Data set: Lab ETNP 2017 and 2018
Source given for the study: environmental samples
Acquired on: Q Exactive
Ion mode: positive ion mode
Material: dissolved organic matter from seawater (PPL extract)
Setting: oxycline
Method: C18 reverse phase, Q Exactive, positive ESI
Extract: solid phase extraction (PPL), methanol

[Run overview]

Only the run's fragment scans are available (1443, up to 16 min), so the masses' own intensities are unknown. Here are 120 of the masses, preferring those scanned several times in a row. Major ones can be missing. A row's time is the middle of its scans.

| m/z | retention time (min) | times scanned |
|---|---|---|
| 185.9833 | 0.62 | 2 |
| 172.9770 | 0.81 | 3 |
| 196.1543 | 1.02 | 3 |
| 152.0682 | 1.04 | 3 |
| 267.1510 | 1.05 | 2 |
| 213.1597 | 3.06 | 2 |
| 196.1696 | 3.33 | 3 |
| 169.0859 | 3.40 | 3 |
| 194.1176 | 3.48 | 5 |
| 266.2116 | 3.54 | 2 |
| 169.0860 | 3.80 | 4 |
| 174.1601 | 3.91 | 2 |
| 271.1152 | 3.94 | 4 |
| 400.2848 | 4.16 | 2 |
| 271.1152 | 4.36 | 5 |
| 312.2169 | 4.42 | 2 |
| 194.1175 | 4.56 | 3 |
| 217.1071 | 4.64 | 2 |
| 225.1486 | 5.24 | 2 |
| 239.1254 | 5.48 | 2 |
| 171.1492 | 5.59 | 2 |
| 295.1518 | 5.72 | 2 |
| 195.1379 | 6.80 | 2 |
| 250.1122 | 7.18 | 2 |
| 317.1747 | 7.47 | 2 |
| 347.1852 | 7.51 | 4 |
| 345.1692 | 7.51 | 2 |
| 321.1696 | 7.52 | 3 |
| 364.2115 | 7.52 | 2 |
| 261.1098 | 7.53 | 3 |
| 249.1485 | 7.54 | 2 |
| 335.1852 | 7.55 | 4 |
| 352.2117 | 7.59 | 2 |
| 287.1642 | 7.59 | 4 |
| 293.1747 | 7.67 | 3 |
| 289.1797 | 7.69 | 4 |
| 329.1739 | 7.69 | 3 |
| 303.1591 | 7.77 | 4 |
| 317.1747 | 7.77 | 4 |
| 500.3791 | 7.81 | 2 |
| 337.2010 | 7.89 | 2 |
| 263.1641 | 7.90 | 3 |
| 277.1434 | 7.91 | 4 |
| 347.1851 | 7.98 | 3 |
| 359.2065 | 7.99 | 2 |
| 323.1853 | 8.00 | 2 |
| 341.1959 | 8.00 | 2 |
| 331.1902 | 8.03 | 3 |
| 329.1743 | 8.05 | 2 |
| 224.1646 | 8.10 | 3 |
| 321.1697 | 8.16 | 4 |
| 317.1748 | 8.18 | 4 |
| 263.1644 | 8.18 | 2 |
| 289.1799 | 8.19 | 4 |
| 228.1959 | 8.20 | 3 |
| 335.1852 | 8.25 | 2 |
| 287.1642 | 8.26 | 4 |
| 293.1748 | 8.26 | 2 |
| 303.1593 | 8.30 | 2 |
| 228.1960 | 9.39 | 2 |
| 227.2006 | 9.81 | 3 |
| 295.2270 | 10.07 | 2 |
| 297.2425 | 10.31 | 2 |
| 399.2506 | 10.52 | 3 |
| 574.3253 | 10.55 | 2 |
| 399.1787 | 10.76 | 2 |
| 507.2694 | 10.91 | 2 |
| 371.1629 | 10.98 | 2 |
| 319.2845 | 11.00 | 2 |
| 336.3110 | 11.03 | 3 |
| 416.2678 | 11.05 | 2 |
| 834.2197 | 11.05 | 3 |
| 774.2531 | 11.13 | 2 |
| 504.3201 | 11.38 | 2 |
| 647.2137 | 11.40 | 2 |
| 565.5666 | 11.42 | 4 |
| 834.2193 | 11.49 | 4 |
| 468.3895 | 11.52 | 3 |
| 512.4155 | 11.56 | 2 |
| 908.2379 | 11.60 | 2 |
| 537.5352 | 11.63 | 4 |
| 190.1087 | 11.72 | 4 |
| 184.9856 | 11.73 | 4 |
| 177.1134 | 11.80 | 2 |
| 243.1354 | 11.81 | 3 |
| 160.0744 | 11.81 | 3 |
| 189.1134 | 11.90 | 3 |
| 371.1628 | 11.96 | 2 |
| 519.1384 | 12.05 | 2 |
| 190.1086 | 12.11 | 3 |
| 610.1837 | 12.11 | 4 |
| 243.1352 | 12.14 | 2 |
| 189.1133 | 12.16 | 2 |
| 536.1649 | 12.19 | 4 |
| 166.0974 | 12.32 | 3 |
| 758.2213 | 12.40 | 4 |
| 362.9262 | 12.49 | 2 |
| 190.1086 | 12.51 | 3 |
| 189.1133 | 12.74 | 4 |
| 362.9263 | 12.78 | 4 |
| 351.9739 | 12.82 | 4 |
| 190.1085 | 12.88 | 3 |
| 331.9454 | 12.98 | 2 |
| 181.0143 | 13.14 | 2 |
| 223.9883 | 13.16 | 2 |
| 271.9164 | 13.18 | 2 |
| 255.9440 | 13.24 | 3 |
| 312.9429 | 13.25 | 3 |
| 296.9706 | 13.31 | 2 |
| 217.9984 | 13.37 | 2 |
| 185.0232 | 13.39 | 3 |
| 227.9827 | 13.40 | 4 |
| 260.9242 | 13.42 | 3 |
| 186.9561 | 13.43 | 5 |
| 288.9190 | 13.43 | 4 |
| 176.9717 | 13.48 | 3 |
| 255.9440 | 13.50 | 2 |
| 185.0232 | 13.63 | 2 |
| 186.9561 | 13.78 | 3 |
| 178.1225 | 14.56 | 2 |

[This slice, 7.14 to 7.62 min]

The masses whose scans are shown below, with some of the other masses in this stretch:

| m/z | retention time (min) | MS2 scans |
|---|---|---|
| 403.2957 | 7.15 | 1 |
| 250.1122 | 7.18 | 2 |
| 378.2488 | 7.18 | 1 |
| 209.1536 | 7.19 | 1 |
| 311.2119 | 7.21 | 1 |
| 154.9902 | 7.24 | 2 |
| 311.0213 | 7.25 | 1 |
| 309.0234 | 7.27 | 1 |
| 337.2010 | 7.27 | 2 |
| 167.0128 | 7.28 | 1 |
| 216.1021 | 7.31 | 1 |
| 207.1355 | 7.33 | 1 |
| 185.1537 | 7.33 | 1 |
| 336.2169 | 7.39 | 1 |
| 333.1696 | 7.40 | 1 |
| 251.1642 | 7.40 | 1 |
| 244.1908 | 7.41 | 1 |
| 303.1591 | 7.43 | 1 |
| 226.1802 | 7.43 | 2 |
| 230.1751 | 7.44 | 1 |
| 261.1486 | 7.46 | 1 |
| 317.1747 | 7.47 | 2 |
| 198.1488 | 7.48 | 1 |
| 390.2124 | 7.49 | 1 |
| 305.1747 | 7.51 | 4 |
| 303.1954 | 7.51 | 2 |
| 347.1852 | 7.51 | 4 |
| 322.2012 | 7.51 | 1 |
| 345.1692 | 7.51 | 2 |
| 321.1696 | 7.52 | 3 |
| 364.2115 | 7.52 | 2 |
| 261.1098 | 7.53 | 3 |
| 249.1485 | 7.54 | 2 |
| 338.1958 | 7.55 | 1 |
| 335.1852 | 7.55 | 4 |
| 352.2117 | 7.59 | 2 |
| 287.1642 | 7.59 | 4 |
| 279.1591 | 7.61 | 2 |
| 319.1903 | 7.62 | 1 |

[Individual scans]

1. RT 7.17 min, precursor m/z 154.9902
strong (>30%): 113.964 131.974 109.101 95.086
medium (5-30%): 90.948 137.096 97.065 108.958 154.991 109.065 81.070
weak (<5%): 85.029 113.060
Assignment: Reads as iron adduct ion (FeC4H7N2O+).

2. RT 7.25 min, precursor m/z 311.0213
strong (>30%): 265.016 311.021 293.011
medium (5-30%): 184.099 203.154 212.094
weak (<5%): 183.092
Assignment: Mass differences fit H2O to 293.011, CH2O2 to 265.016. Ranked ion formulas (unconfirmed): C13H14Cl2NaO3+, score 0.17; C13H11O7S+, score 0.15.

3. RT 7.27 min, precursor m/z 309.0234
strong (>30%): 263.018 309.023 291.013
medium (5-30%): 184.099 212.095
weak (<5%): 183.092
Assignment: Likely formula C13H13BrN2O2 ([M+H]+, ion C13H14BrN2O2+).
Fragment ions:
- 183.092: C12H11N2+ (loss of CH3BrO2)
- 184.099: C12H12N2+•
- 263.018: C12H12BrN2+ (loss of CH2O2)
- 291.013: C13H12BrN2O+ (loss of H2O)
- 309.023: precursor

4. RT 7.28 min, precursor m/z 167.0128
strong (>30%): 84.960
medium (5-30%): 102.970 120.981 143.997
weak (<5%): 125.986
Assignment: Likely inorganic or metal-containing ion.

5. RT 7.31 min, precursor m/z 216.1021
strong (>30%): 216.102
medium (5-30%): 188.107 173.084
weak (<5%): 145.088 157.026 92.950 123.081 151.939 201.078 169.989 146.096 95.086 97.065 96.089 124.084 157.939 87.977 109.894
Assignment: Likely formula C13H13NO2 ([M+H]+, ion C13H14NO2+).
Fragment ions:
- 95.086: C7H11+ (loss of C6H3NO2)
- 97.065: C6H9O+ (loss of C7H5NO)
- 123.081: C8H11O+ (loss of C5H3NO)
- 145.088: C10H11N+•
- 146.096: C10H12N+ (loss of C3H2O2)
- 173.084: C11H11NO+•
- 188.107: C12H14NO+ (loss of CO)
- 201.078: C12H11NO2+•
- 216.102: precursor

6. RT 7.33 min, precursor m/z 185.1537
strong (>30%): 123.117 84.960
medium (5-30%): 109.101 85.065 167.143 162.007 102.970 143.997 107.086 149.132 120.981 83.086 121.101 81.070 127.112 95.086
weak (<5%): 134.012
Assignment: Likely formula C11H20O2 ([M+H]+, ion C11H21O2+).
Fragment ions:
- 81.070: C6H9+ (loss of C5H12O2)
- 83.086: C6H11+ (loss of C5H10O2)
- 85.065: C5H9O+ (loss of C6H12O)
- 95.086: C7H11+ (loss of C4H10O2)
- 107.086: C8H11+
- 109.101: C8H13+ (loss of C3H8O2)
- 121.101: C9H13+
- 123.117: C9H15+ (loss of C2H6O2)
- 127.112: C8H15O+ (loss of C3H6O)
- 149.132: C11H17+ (loss of 2 H2O)
- 167.143: C11H19O+ (loss of H2O)
Ranked candidates for C11H20O2 [M+H]+:
- delta-Undecalactone, CCCCCCC1CCCC(=O)O1 0.06
- 1-(2-hydroxy-2,6,6-trimethylcyclohexyl)ethanone, CC(=O)C1C(C)(C)CCCC1(C)O 0.05
- not listed 0.89

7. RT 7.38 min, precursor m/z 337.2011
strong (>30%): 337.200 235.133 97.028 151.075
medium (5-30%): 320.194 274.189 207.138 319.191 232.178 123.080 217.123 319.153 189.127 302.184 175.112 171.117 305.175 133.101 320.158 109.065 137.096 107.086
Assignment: Ion formula C19H29O5+; adduct and structure open.
Fragment ions:
- 97.028: C5H5O2+
- 107.086: C8H11+
- 109.065: C7H9O+
- 123.080: C8H11O+
- 133.101: C10H13+
- 137.096: C9H13O+
- 151.075: C9H11O2+ (loss of C10H18O3)
- 171.117: C13H15+ (loss of C6H14O5)
- 175.112: C12H15O+ (loss of C7H14O4)
- 189.127: C13H17O+ (loss of C6H12O4)
- 207.138: C13H19O2+ (loss of C6H10O3)
- 235.133: C14H19O3+ (loss of C5H10O2)
- 305.175: C18H25O4+ (loss of CH4O)
- 319.191: C19H27O4+ (loss of H2O)
- 337.200: precursor

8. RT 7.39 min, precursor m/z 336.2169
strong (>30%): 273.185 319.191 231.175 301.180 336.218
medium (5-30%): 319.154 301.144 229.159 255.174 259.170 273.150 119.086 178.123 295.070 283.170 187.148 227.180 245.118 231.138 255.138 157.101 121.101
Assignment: Ion formula C19H30NO4+; adduct and structure open.
Fragment ions:
- 119.086: C9H11+
- 121.101: C9H13+
- 157.101: C12H13+ (loss of C7H17NO4)
- 178.123: C11H16NO+ (loss of C8H14O3)
- 187.148: C14H19+ (loss of C5H11NO4)
- 227.180: C17H23+ (loss of C2H7NO4)
- 229.159: C16H21O+ (loss of C3H9NO3)
- 231.138: C15H19O2+ (loss of C4H11NO2)
- 231.175: C16H23O+ (loss of C3H7NO3)
- 255.138: C17H19O2+
- 255.174: C18H23O+
- 259.170: C17H23O2+ (loss of C2H7NO2)
- 273.185: C18H25O2+ (loss of CH5NO2)
- 283.170: C19H23O2+ (loss of 2 H2O + NH3)
- 301.180: C19H25O3+ (loss of H2O + NH3)
- 319.191: C19H27O4+ (loss of NH3)
- 336.218: precursor

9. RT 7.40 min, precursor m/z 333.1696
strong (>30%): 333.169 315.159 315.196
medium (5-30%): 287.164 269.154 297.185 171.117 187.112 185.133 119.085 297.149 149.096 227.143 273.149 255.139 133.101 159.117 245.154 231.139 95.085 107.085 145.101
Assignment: Ion formula C19H25O5+; adduct and structure open.
Fragment ions:
- 95.085: C7H11+
- 107.085: C8H11+
- 119.085: C9H11+
- 133.101: C10H13+
- 145.101: C11H13+ (loss of C8H12O5)
- 149.096: C10H13O+ (loss of C9H12O4)
- 159.117: C12H15+ (loss of C7H10O5)
- 171.117: C13H15+ (loss of C6H10O5)
- 185.133: C14H17+ (loss of C5H8O5)
- 187.112: C13H15O+ (loss of C6H10O4)
- 227.143: C16H19O+ (loss of C3H6O4)
- 231.139: C15H19O2+ (loss of C4H6O3)
- 245.154: C16H21O2+ (loss of C3H4O3)
- 255.139: C17H19O2+ (loss of C2H6O3)
- 269.154: C18H21O2+ (loss of CH2O2 + H2O)
- 273.149: C17H21O3+ (loss of C2H4O2)
- 287.164: C18H23O3+ (loss of CH2O2)
- 297.149: C19H21O3+ (loss of 2 H2O)
- 315.159: C19H23O4+ (loss of H2O)
- 333.169: precursor

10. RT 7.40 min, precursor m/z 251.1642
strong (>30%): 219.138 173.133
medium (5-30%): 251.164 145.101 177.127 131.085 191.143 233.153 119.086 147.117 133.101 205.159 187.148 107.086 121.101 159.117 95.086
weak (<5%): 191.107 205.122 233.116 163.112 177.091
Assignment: Likely formula C15H22O3 ([M+H]+, ion C15H23O3+).
Fragment ions:
- 95.086: C7H11+ (loss of C8H12O3)
- 107.086: C8H11+ (loss of C7H12O3)
- 119.086: C9H11+ (loss of C6H12O3)
- 121.101: C9H13+ (loss of C6H10O3)
- 131.085: C10H11+ (loss of C5H12O3)
- 133.101: C10H13+ (loss of C5H10O3)
- 145.101: C11H13+ (loss of C4H10O3)
- 147.117: C11H15+ (loss of C4H8O3)
- 159.117: C12H15+ (loss of C3H8O3)
- 163.112: C11H15O+ (loss of C4H8O2)
- 173.133: C13H17+ (loss of C2H6O3)
- 177.091: C11H13O2+ (loss of C4H10O)
- 177.127: C12H17O+ (loss of C3H6O2)
- 187.148: C14H19+ (loss of CH2O2 + H2O)
- 191.107: C12H15O2+ (loss of C3H8O)
- 191.143: C13H19O+ (loss of C2H4O2)
- 205.122: C13H17O2+ (loss of C2H6O)
- 205.159: C14H21O+ (loss of CH2O2)
- 219.138: C14H19O2+ (loss of CH4O)
- 233.153: C15H21O2+ (loss of H2O)
- 251.164: precursor

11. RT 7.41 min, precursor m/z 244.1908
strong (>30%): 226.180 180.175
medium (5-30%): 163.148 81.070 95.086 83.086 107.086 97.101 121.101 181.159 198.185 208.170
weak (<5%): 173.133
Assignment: Likely formula C13H25NO3 ([M+H]+, ion C13H26NO3+). Likely class: Fatty Acyls.
Fragment ions:
- 81.070: C6H9+ (loss of C7H17NO3)
- 83.086: C6H11+ (loss of C7H15NO3)
- 95.086: C7H11+ (loss of C6H15NO3)
- 97.101: C7H13+ (loss of C6H13NO3)
- 107.086: C8H11+
- 121.101: C9H13+
- 163.148: C12H19+
- 173.133: C13H17+
- 180.175: C12H22N+ (loss of CH2O2 + H2O)
- 181.159: C12H21O+ (loss of CH5NO2)
- 198.185: C12H24NO+ (loss of CH2O2)
- 208.170: C13H22NO+ (loss of 2 H2O)
- 226.180: C13H24NO2+ (loss of H2O)
Ranked candidates for C13H25NO3 [M+H]+:
- 13-amino-13-oxotridecanoic acid, NC(=O)CCCCCCCCCCCC(=O)O (in silico) 0.21
- not listed 0.79

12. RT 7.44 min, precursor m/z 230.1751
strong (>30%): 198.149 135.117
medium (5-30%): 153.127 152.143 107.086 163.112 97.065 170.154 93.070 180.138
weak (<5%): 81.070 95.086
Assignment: Likely formula C12H23NO3 ([M+H]+, ion C12H24NO3+). Likely class: Fatty Acyls.
Fragment ions:
- 81.070: C6H9+ (loss of C6H15NO3)
- 93.070: C7H9+
- 95.086: C7H11+ (loss of C5H13NO3)
- 97.065: C6H9O+ (loss of C6H15NO2)
- 107.086: C8H11+
- 135.117: C10H15+
- 152.143: C10H18N+ (loss of C2H6O3)
- 153.127: C10H17O+ (loss of C2H7NO2)
- 163.112: C11H15O+
- 170.154: C10H20NO+ (loss of C2H4O2)
- 180.138: C11H18NO+
- 198.149: C11H20NO2+ (loss of CH4O)

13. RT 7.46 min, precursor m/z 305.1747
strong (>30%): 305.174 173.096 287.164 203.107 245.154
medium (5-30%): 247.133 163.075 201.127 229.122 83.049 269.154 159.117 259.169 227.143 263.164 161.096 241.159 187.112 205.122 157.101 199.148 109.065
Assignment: Ion formula C18H25O4+; adduct and structure open.
Fragment ions:
- 83.049: C5H7O+
- 109.065: C7H9O+ (loss of C11H16O3)
- 157.101: C12H13+ (loss of C6H12O4)
- 159.117: C12H15+ (loss of C6H10O4)
- 161.096: C11H13O+ (loss of C7H12O3)
- 163.075: C10H11O2+ (loss of C8H14O2)
- 173.096: C12H13O+ (loss of C6H12O3)
- 187.112: C13H15O+ (loss of C5H10O3)
- 199.148: C15H19+ (loss of C3H6O4)
- 201.127: C14H17O+ (loss of C4H8O3)
- 203.107: C13H15O2+ (loss of C5H10O2)
- 205.122: C13H17O2+ (loss of C5H8O2)
- 227.143: C16H19O+ (loss of C2H6O3)
- 229.122: C15H17O2+ (loss of C3H8O2)
- 241.159: C17H21O+ (loss of CH2O2 + H2O)
- 245.154: C16H21O2+ (loss of C2H4O2)
- 247.133: C15H19O3+ (loss of C3H6O)
- 259.169: C17H23O2+ (loss of CH2O2)
- 263.164: C16H23O3+ (loss of C2H2O)
- 269.154: C18H21O2+ (loss of 2 H2O)
- 287.164: C18H23O3+ (loss of H2O)
- 305.174: precursor

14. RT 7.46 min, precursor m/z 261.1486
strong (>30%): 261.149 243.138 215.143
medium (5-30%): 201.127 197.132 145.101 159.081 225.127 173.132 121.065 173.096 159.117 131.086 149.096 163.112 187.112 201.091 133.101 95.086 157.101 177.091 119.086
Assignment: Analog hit: Terrecyclic Acid | C=C1C(=O)CC2C3CCC(C(=O)O)C12CC3(C)C | [M+H]+ | delta +12.0000 | +C. Likely C16H20O3, observed as [M+H]+. The link is tentative.
Fragment ions:
- 95.086: C7H11+ (loss of C9H10O3)
- 119.086: C9H11+ (loss of C7H10O3)
- 121.065: C8H9O+ (loss of C8H12O2)
- 131.086: C10H11+ (loss of C6H10O3)
- 133.101: C10H13+ (loss of C6H8O3)
- 145.101: C11H13+ (loss of C5H8O3)
- 157.101: C12H13+ (loss of C4H8O3)
- 159.081: C11H11O+ (loss of C5H10O2)
- 159.117: C12H15+ (loss of C4H6O3)
- 173.096: C12H13O+ (loss of C4H8O2)
- 173.132: C13H17+ (loss of C3H4O3)
- 177.091: C11H13O2+ (loss of C5H8O)
- 187.112: C13H15O+ (loss of C3H6O2)
- 197.132: C15H17+ (loss of CH2O2 + H2O)
- 201.127: C14H17O+ (loss of C2H4O2)
- 215.143: C15H19O+ (loss of CH2O2)
- 225.127: C16H17O+ (loss of 2 H2O)
- 243.138: C16H19O2+ (loss of H2O)
- 261.149: precursor

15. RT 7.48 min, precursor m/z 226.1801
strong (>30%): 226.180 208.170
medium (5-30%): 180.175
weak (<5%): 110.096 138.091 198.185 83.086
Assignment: Appears at about the same time as scan 11, and the two masses fit one molecule, C13H25NO3, as [M+H]+ there and [M+H-H2O]+ here. That would make the ion C13H24NO2+.
Fragment ions:
- 83.086: C6H11+ (loss of C7H13NO2)
- 110.096: C7H12N+ (loss of C6H12O2)
- 138.091: C8H12NO+ (loss of C5H12O)
- 180.175: C12H22N+ (loss of CH2O2)
- 198.185: C12H24NO+ (loss of CO)
- 208.170: C13H22NO+ (loss of H2O)
- 226.180: precursor

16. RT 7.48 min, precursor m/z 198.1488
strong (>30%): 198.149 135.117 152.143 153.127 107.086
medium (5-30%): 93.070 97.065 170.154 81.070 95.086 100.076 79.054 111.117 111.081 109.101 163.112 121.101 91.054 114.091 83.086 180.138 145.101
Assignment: Ion formula C11H20NO2+; adduct and structure open.
Fragment ions:
- 79.054: C6H7+ (loss of C5H13NO2)
- 81.070: C6H9+ (loss of C5H11NO2)
- 83.086: C6H11+ (loss of C5H9NO2)
- 91.054: C7H7+
- 93.070: C7H9+ (loss of C4H11NO2)
- 95.086: C7H11+ (loss of C4H9NO2)
- 97.065: C6H9O+ (loss of C5H11NO)
- 100.076: C5H10NO+ (loss of C6H10O)
- 107.086: C8H11+ (loss of C3H9NO2)
- 109.101: C8H13+ (loss of C3H7NO2)
- 111.081: C7H11O+ (loss of C4H9NO)
- 111.117: C8H15+ (loss of C3H5NO2)
- 114.091: C6H12NO+ (loss of C5H8O)
- 121.101: C9H13+ (loss of C2H7NO2)
- 135.117: C10H15+ (loss of CH5NO2)
- 145.101: C11H13+ (loss of 2 H2O + NH3)
- 152.143: C10H18N+ (loss of CH2O2)
- 153.127: C10H17O+ (loss of CH3NO)
- 163.112: C11H15O+ (loss of H2O + NH3)
- 170.154: C10H20NO+ (loss of CO)
- 180.138: C11H18NO+ (loss of H2O)
- 198.149: precursor

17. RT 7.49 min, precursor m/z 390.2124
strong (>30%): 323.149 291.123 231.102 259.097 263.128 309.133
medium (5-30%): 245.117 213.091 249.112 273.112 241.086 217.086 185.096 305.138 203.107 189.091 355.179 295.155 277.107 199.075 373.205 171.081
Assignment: Likely formula C18H28O8 ([M+NH4]+, ion C18H32NO8+).
Fragment ions:
- 171.081: C12H11O+
- 185.096: C13H13O+
- 189.091: C12H13O2+
- 199.075: C13H11O2+
- 203.107: C13H15O2+
- 213.091: C14H13O2+
- 245.117: C15H17O3+
- 259.097: C15H15O4+
- 263.128: C15H19O4+
- 273.112: C16H17O4+
- 277.107: C15H17O5+
- 291.123: C16H19O5+
- 295.155: C16H23O5+
- 305.138: C17H21O5+
- 309.133: C16H21O6+
- 323.149: C17H23O6+

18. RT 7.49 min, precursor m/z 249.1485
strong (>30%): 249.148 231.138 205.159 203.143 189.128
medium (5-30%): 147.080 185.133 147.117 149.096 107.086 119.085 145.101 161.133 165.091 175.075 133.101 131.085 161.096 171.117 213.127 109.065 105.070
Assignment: Likely formula C15H20O3 ([M+H]+, ion C15H21O3+). Likely class: Prenol lipids.
Fragment ions:
- 105.070: C8H9+ (loss of C7H12O3)
- 107.086: C8H11+ (loss of C7H10O3)
- 109.065: C7H9O+ (loss of C8H12O2)
- 119.085: C9H11+ (loss of C6H10O3)
- 131.085: C10H11+ (loss of C5H10O3)
- 133.101: C10H13+ (loss of C5H8O3)
- 145.101: C11H13+ (loss of C4H8O3)
- 147.080: C10H11O+ (loss of C5H10O2)
- 147.117: C11H15+ (loss of C4H6O3)
- 149.096: C10H13O+ (loss of C5H8O2)
- 161.096: C11H13O+ (loss of C4H8O2)
- 161.133: C12H17+ (loss of C3H4O3)
- 165.091: C10H13O2+ (loss of C5H8O)
- 171.117: C13H15+ (loss of C2H6O3)
- 175.075: C11H11O2+ (loss of C4H10O)
- 185.133: C14H17+ (loss of CH2O2 + H2O)
- 189.128: C13H17O+ (loss of C2H4O2)
- 203.143: C14H19O+ (loss of CH2O2)
- 205.159: C14H21O+ (loss of CO2)
- 213.127: C15H17O+ (loss of 2 H2O)
- 231.138: C15H19O2+ (loss of H2O)
- 249.148: precursor

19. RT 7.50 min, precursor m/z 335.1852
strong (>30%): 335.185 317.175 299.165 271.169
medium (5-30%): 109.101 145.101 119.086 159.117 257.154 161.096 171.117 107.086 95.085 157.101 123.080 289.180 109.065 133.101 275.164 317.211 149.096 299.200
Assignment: Ion formula C19H27O5+; adduct and structure open.
Fragment ions:
- 95.085: C7H11+
- 107.086: C8H11+
- 109.065: C7H9O+
- 109.101: C8H13+
- 119.086: C9H11+
- 123.080: C8H11O+
- 133.101: C10H13+
- 145.101: C11H13+ (loss of C8H14O5)
- 149.096: C10H13O+ (loss of C9H14O4)
- 157.101: C12H13+ (loss of C7H14O5)
- 159.117: C12H15+ (loss of C7H12O5)
- 161.096: C11H13O+ (loss of C8H14O4)
- 171.117: C13H15+ (loss of C6H12O5)
- 257.154: C17H21O2+ (loss of C2H6O3)
- 271.169: C18H23O2+ (loss of CH2O2 + H2O)
- 275.164: C17H23O3+ (loss of C2H4O2)
- 289.180: C18H25O3+ (loss of CH2O2)
- 299.165: C19H23O3+ (loss of 2 H2O)
- 317.175: C19H25O4+ (loss of H2O)
- 335.185: precursor

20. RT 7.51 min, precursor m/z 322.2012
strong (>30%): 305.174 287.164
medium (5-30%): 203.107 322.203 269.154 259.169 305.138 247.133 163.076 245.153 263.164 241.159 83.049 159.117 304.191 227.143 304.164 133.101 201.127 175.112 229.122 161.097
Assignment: Ion formula C18H28NO4+; adduct and structure open.
Fragment ions:
- 83.049: C5H7O+
- 133.101: C10H13+ (loss of C8H15NO4)
- 159.117: C12H15+ (loss of C6H13NO4)
- 161.097: C11H13O+ (loss of C7H15NO3)
- 163.076: C10H11O2+ (loss of C8H17NO2)
- 175.112: C12H15O+ (loss of C6H13NO3)
- 201.127: C14H17O+ (loss of C4H11NO3)
- 203.107: C13H15O2+ (loss of C5H13NO2)
- 227.143: C16H19O+
- 229.122: C15H17O2+
- 241.159: C17H21O+
- 245.153: C16H21O2+ (loss of C2H7NO2)
- 247.133: C15H19O3+ (loss of C3H9NO)
- 259.169: C17H23O2+ (loss of CH5NO2)
- 263.164: C16H23O3+ (loss of C2H5NO)
- 269.154: C18H21O2+ (loss of 2 H2O + NH3)
- 287.164: C18H23O3+ (loss of H2O + NH3)
- 304.191: C18H26NO3+ (loss of H2O)
- 305.174: C18H25O4+ (loss of NH3)
- 322.203: precursor

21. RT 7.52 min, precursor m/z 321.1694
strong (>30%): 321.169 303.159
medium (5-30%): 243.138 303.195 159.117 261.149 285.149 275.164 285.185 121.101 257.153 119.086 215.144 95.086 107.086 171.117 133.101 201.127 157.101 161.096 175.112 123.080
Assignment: Ion formula C18H25O5+; adduct and structure open.
Fragment ions:
- 95.086: C7H11+
- 107.086: C8H11+
- 119.086: C9H11+
- 121.101: C9H13+
- 123.080: C8H11O+ (loss of C10H14O4)
- 133.101: C10H13+ (loss of C8H12O5)
- 157.101: C12H13+ (loss of C6H12O5)
- 159.117: C12H15+ (loss of C6H10O5)
- 161.096: C11H13O+ (loss of C7H12O4)
- 171.117: C13H15+ (loss of C5H10O5)
- 175.112: C12H15O+ (loss of C6H10O4)
- 201.127: C14H17O+ (loss of C4H8O4)
- 215.144: C15H19O+ (loss of C3H6O4)
- 243.138: C16H19O2+ (loss of C2H6O3)
- 257.153: C17H21O2+ (loss of CH2O2 + H2O)
- 261.149: C16H21O3+ (loss of C2H4O2)
- 275.164: C17H23O3+ (loss of CH2O2)
- 285.149: C18H21O3+ (loss of 2 H2O)
- 303.159: C18H23O4+ (loss of H2O)
- 321.169: precursor

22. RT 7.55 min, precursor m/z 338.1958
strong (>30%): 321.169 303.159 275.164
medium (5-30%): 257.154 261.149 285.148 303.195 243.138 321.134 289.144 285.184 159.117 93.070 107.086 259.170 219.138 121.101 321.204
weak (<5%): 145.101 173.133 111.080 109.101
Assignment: Likely formula C18H24O5 ([M+NH4]+, ion C18H28NO5+).
Fragment ions:
- 93.070: C7H9+
- 107.086: C8H11+
- 109.101: C8H13+
- 111.080: C7H11O+
- 121.101: C9H13+
- 145.101: C11H13+ (loss of C7H15NO5)
- 159.117: C12H15+ (loss of C6H13NO5)
- 173.133: C13H17+ (loss of C5H11NO5)
- 219.138: C14H19O2+ (loss of C4H9NO3)
- 243.138: C16H19O2+
- 257.154: C17H21O2+
- 259.170: C17H23O2+ (loss of CH5NO3)
- 261.149: C16H21O3+ (loss of C2H7NO2)
- 275.164: C17H23O3+ (loss of CH5NO2)
- 285.148: C18H21O3+ (loss of 2 H2O + NH3)
- 289.144: C17H21O4+
- 303.159: C18H23O4+ (loss of H2O + NH3)
- 321.169: C18H25O5+ (loss of NH3)

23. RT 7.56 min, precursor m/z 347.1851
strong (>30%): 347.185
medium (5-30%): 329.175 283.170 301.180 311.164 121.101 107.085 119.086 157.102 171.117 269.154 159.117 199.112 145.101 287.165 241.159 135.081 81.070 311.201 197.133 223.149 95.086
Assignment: Ion formula C20H27O5+; adduct and structure open.
Fragment ions:
- 81.070: C6H9+
- 95.086: C7H11+
- 107.085: C8H11+
- 119.086: C9H11+
- 121.101: C9H13+
- 135.081: C9H11O+
- 145.101: C11H13+
- 157.102: C12H13+ (loss of C8H14O5)
- 159.117: C12H15+ (loss of C8H12O5)
- 171.117: C13H15+ (loss of C7H12O5)
- 197.133: C15H17+ (loss of C5H10O5)
- 199.112: C14H15O+ (loss of C6H12O4)
- 223.149: C17H19+ (loss of C3H8O5)
- 241.159: C17H21O+ (loss of C3H6O4)
- 269.154: C18H21O2+ (loss of C2H6O3)
- 283.170: C19H23O2+ (loss of CH2O2 + H2O)
- 287.165: C18H23O3+ (loss of C2H4O2)
- 301.180: C19H25O3+ (loss of CH2O2)
- 311.164: C20H23O3+ (loss of 2 H2O)
- 329.175: C20H25O4+ (loss of H2O)
- 347.185: precursor

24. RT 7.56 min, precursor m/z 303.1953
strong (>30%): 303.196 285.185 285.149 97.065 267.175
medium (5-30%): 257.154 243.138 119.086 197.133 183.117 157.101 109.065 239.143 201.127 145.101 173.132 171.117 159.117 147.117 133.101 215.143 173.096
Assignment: Ion formula C19H27O3+; adduct and structure open. Likely class: Steroids and steroid derivatives.
Fragment ions:
- 97.065: C6H9O+
- 109.065: C7H9O+ (loss of C12H18O2)
- 119.086: C9H11+ (loss of C10H16O3)
- 133.101: C10H13+ (loss of C9H14O3)
- 145.101: C11H13+ (loss of C8H14O3)
- 147.117: C11H15+ (loss of C8H12O3)
- 157.101: C12H13+ (loss of C7H14O3)
- 159.117: C12H15+ (loss of C7H12O3)
- 171.117: C13H15+ (loss of C6H12O3)
- 173.096: C12H13O+ (loss of C7H14O2)
- 173.132: C13H17+ (loss of C6H10O3)
- 183.117: C14H15+ (loss of C5H12O3)
- 197.133: C15H17+ (loss of C4H10O3)
- 201.127: C14H17O+ (loss of C5H10O2)
- 215.143: C15H19O+ (loss of C4H8O2)
- 239.143: C17H19O+
- 243.138: C16H19O2+ (loss of C3H8O)
- 257.154: C17H21O2+ (loss of C2H6O)
- 267.175: C19H23O+ (loss of 2 H2O)
- 285.185: C19H25O2+ (loss of H2O)
- 303.196: precursor

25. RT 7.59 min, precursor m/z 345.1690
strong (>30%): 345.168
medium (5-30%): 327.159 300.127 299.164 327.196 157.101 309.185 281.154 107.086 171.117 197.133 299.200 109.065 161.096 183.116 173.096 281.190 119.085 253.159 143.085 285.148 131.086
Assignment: Ion formula C20H25O5+; adduct and structure open.
Fragment ions:
- 107.086: C8H11+
- 109.065: C7H9O+
- 119.085: C9H11+
- 131.086: C10H11+
- 143.085: C11H11+
- 157.101: C12H13+ (loss of C8H12O5)
- 161.096: C11H13O+ (loss of C9H12O4)
- 171.117: C13H15+ (loss of C7H10O5)
- 173.096: C12H13O+ (loss of C8H12O4)
- 183.116: C14H15+ (loss of C6H10O5)
- 197.133: C15H17+ (loss of C5H8O5)
- 253.159: C18H21O+ (loss of C2H4O4)
- 281.154: C19H21O2+ (loss of CH2O2 + H2O)
- 285.148: C18H21O3+ (loss of C2H4O2)
- 299.164: C19H23O3+ (loss of CH2O2)
- 327.159: C20H23O4+ (loss of H2O)
- 345.168: precursor

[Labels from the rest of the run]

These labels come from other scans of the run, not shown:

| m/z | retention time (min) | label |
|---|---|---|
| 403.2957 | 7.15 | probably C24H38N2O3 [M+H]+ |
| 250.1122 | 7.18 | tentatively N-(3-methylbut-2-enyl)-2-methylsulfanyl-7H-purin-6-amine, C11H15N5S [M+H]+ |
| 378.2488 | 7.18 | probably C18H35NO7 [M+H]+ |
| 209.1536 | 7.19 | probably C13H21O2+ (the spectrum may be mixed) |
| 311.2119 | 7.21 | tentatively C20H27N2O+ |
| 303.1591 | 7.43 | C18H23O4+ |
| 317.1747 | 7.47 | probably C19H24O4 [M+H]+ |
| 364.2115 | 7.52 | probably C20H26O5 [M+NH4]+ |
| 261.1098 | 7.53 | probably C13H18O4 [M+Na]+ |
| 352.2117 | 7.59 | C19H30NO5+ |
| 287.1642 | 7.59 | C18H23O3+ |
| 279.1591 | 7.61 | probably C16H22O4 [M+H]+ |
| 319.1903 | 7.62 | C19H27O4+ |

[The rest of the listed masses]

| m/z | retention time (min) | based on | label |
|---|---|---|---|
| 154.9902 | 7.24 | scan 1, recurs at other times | probably an iron adduct ion (perhaps background, or a peak's tail) |
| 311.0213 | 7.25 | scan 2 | unlabelled |
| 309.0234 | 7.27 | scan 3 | probably C13H13BrN2O2 [M+H]+ |
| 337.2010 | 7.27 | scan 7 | C19H29O5+ |
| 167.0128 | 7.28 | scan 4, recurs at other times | probably an inorganic or metal-containing ion (perhaps background, or a peak's tail) |
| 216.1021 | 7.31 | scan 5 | probably C13H13NO2 [M+H]+ |
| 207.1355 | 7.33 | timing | probably [M+Na]+ of the molecule that gives 185.1537 (C11H20O2) |
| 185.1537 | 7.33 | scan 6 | probably C11H20O2 [M+H]+ |
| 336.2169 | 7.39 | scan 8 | C19H30NO4+ |
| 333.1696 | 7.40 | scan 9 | C19H25O5+ |
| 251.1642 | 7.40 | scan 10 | probably C15H22O3 [M+H]+ |
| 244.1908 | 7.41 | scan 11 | probably C13H25NO3 [M+H]+ |
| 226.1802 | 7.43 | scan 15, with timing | probably [M+H-H2O]+ of the molecule that gives 244.1908 (C13H25NO3) |
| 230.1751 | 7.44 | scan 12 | probably C12H23NO3 [M+H]+ |
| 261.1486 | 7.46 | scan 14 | probably C16H20O3 [M+H]+ |
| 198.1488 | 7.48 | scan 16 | C11H20NO2+ |
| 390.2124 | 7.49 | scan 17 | probably C18H28O8 [M+NH4]+ |
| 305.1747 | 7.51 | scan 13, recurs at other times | C18H25O4+ (perhaps background, or a peak's tail) |
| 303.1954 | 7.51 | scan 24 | C19H27O3+ |
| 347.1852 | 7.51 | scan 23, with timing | probably [M+H]+ of the molecule that gives 364.2115 (C20H26O5) |
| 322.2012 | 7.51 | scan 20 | C18H28NO4+ |
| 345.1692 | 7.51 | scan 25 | C20H25O5+ |
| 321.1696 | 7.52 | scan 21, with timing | probably [M+H]+ of the molecule that gives 338.1958 (C18H24O5) |
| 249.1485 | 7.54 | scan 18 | probably C15H20O3 [M+H]+ |
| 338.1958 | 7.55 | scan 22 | probably C18H24O5 [M+NH4]+ |
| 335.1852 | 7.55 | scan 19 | C19H27O5+ |

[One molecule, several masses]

- At 7.33 min, 2 masses probably come from one molecule, C11H20O2: 185.1537 [M+H]+ and 207.1355 [M+Na]+.
- At 7.41 min, 2 masses probably come from one molecule, C13H25NO3: 244.1908 [M+H]+ and 226.1802 [M+H-H2O]+.
- At 7.52 min, 2 masses probably come from one molecule, C20H26O5: 364.2115 [M+NH4]+ and 347.1852 [M+H]+.
- At 7.55 min, 2 masses probably come from one molecule, C18H24O5: 338.1958 [M+NH4]+ and 321.1696 [M+H]+.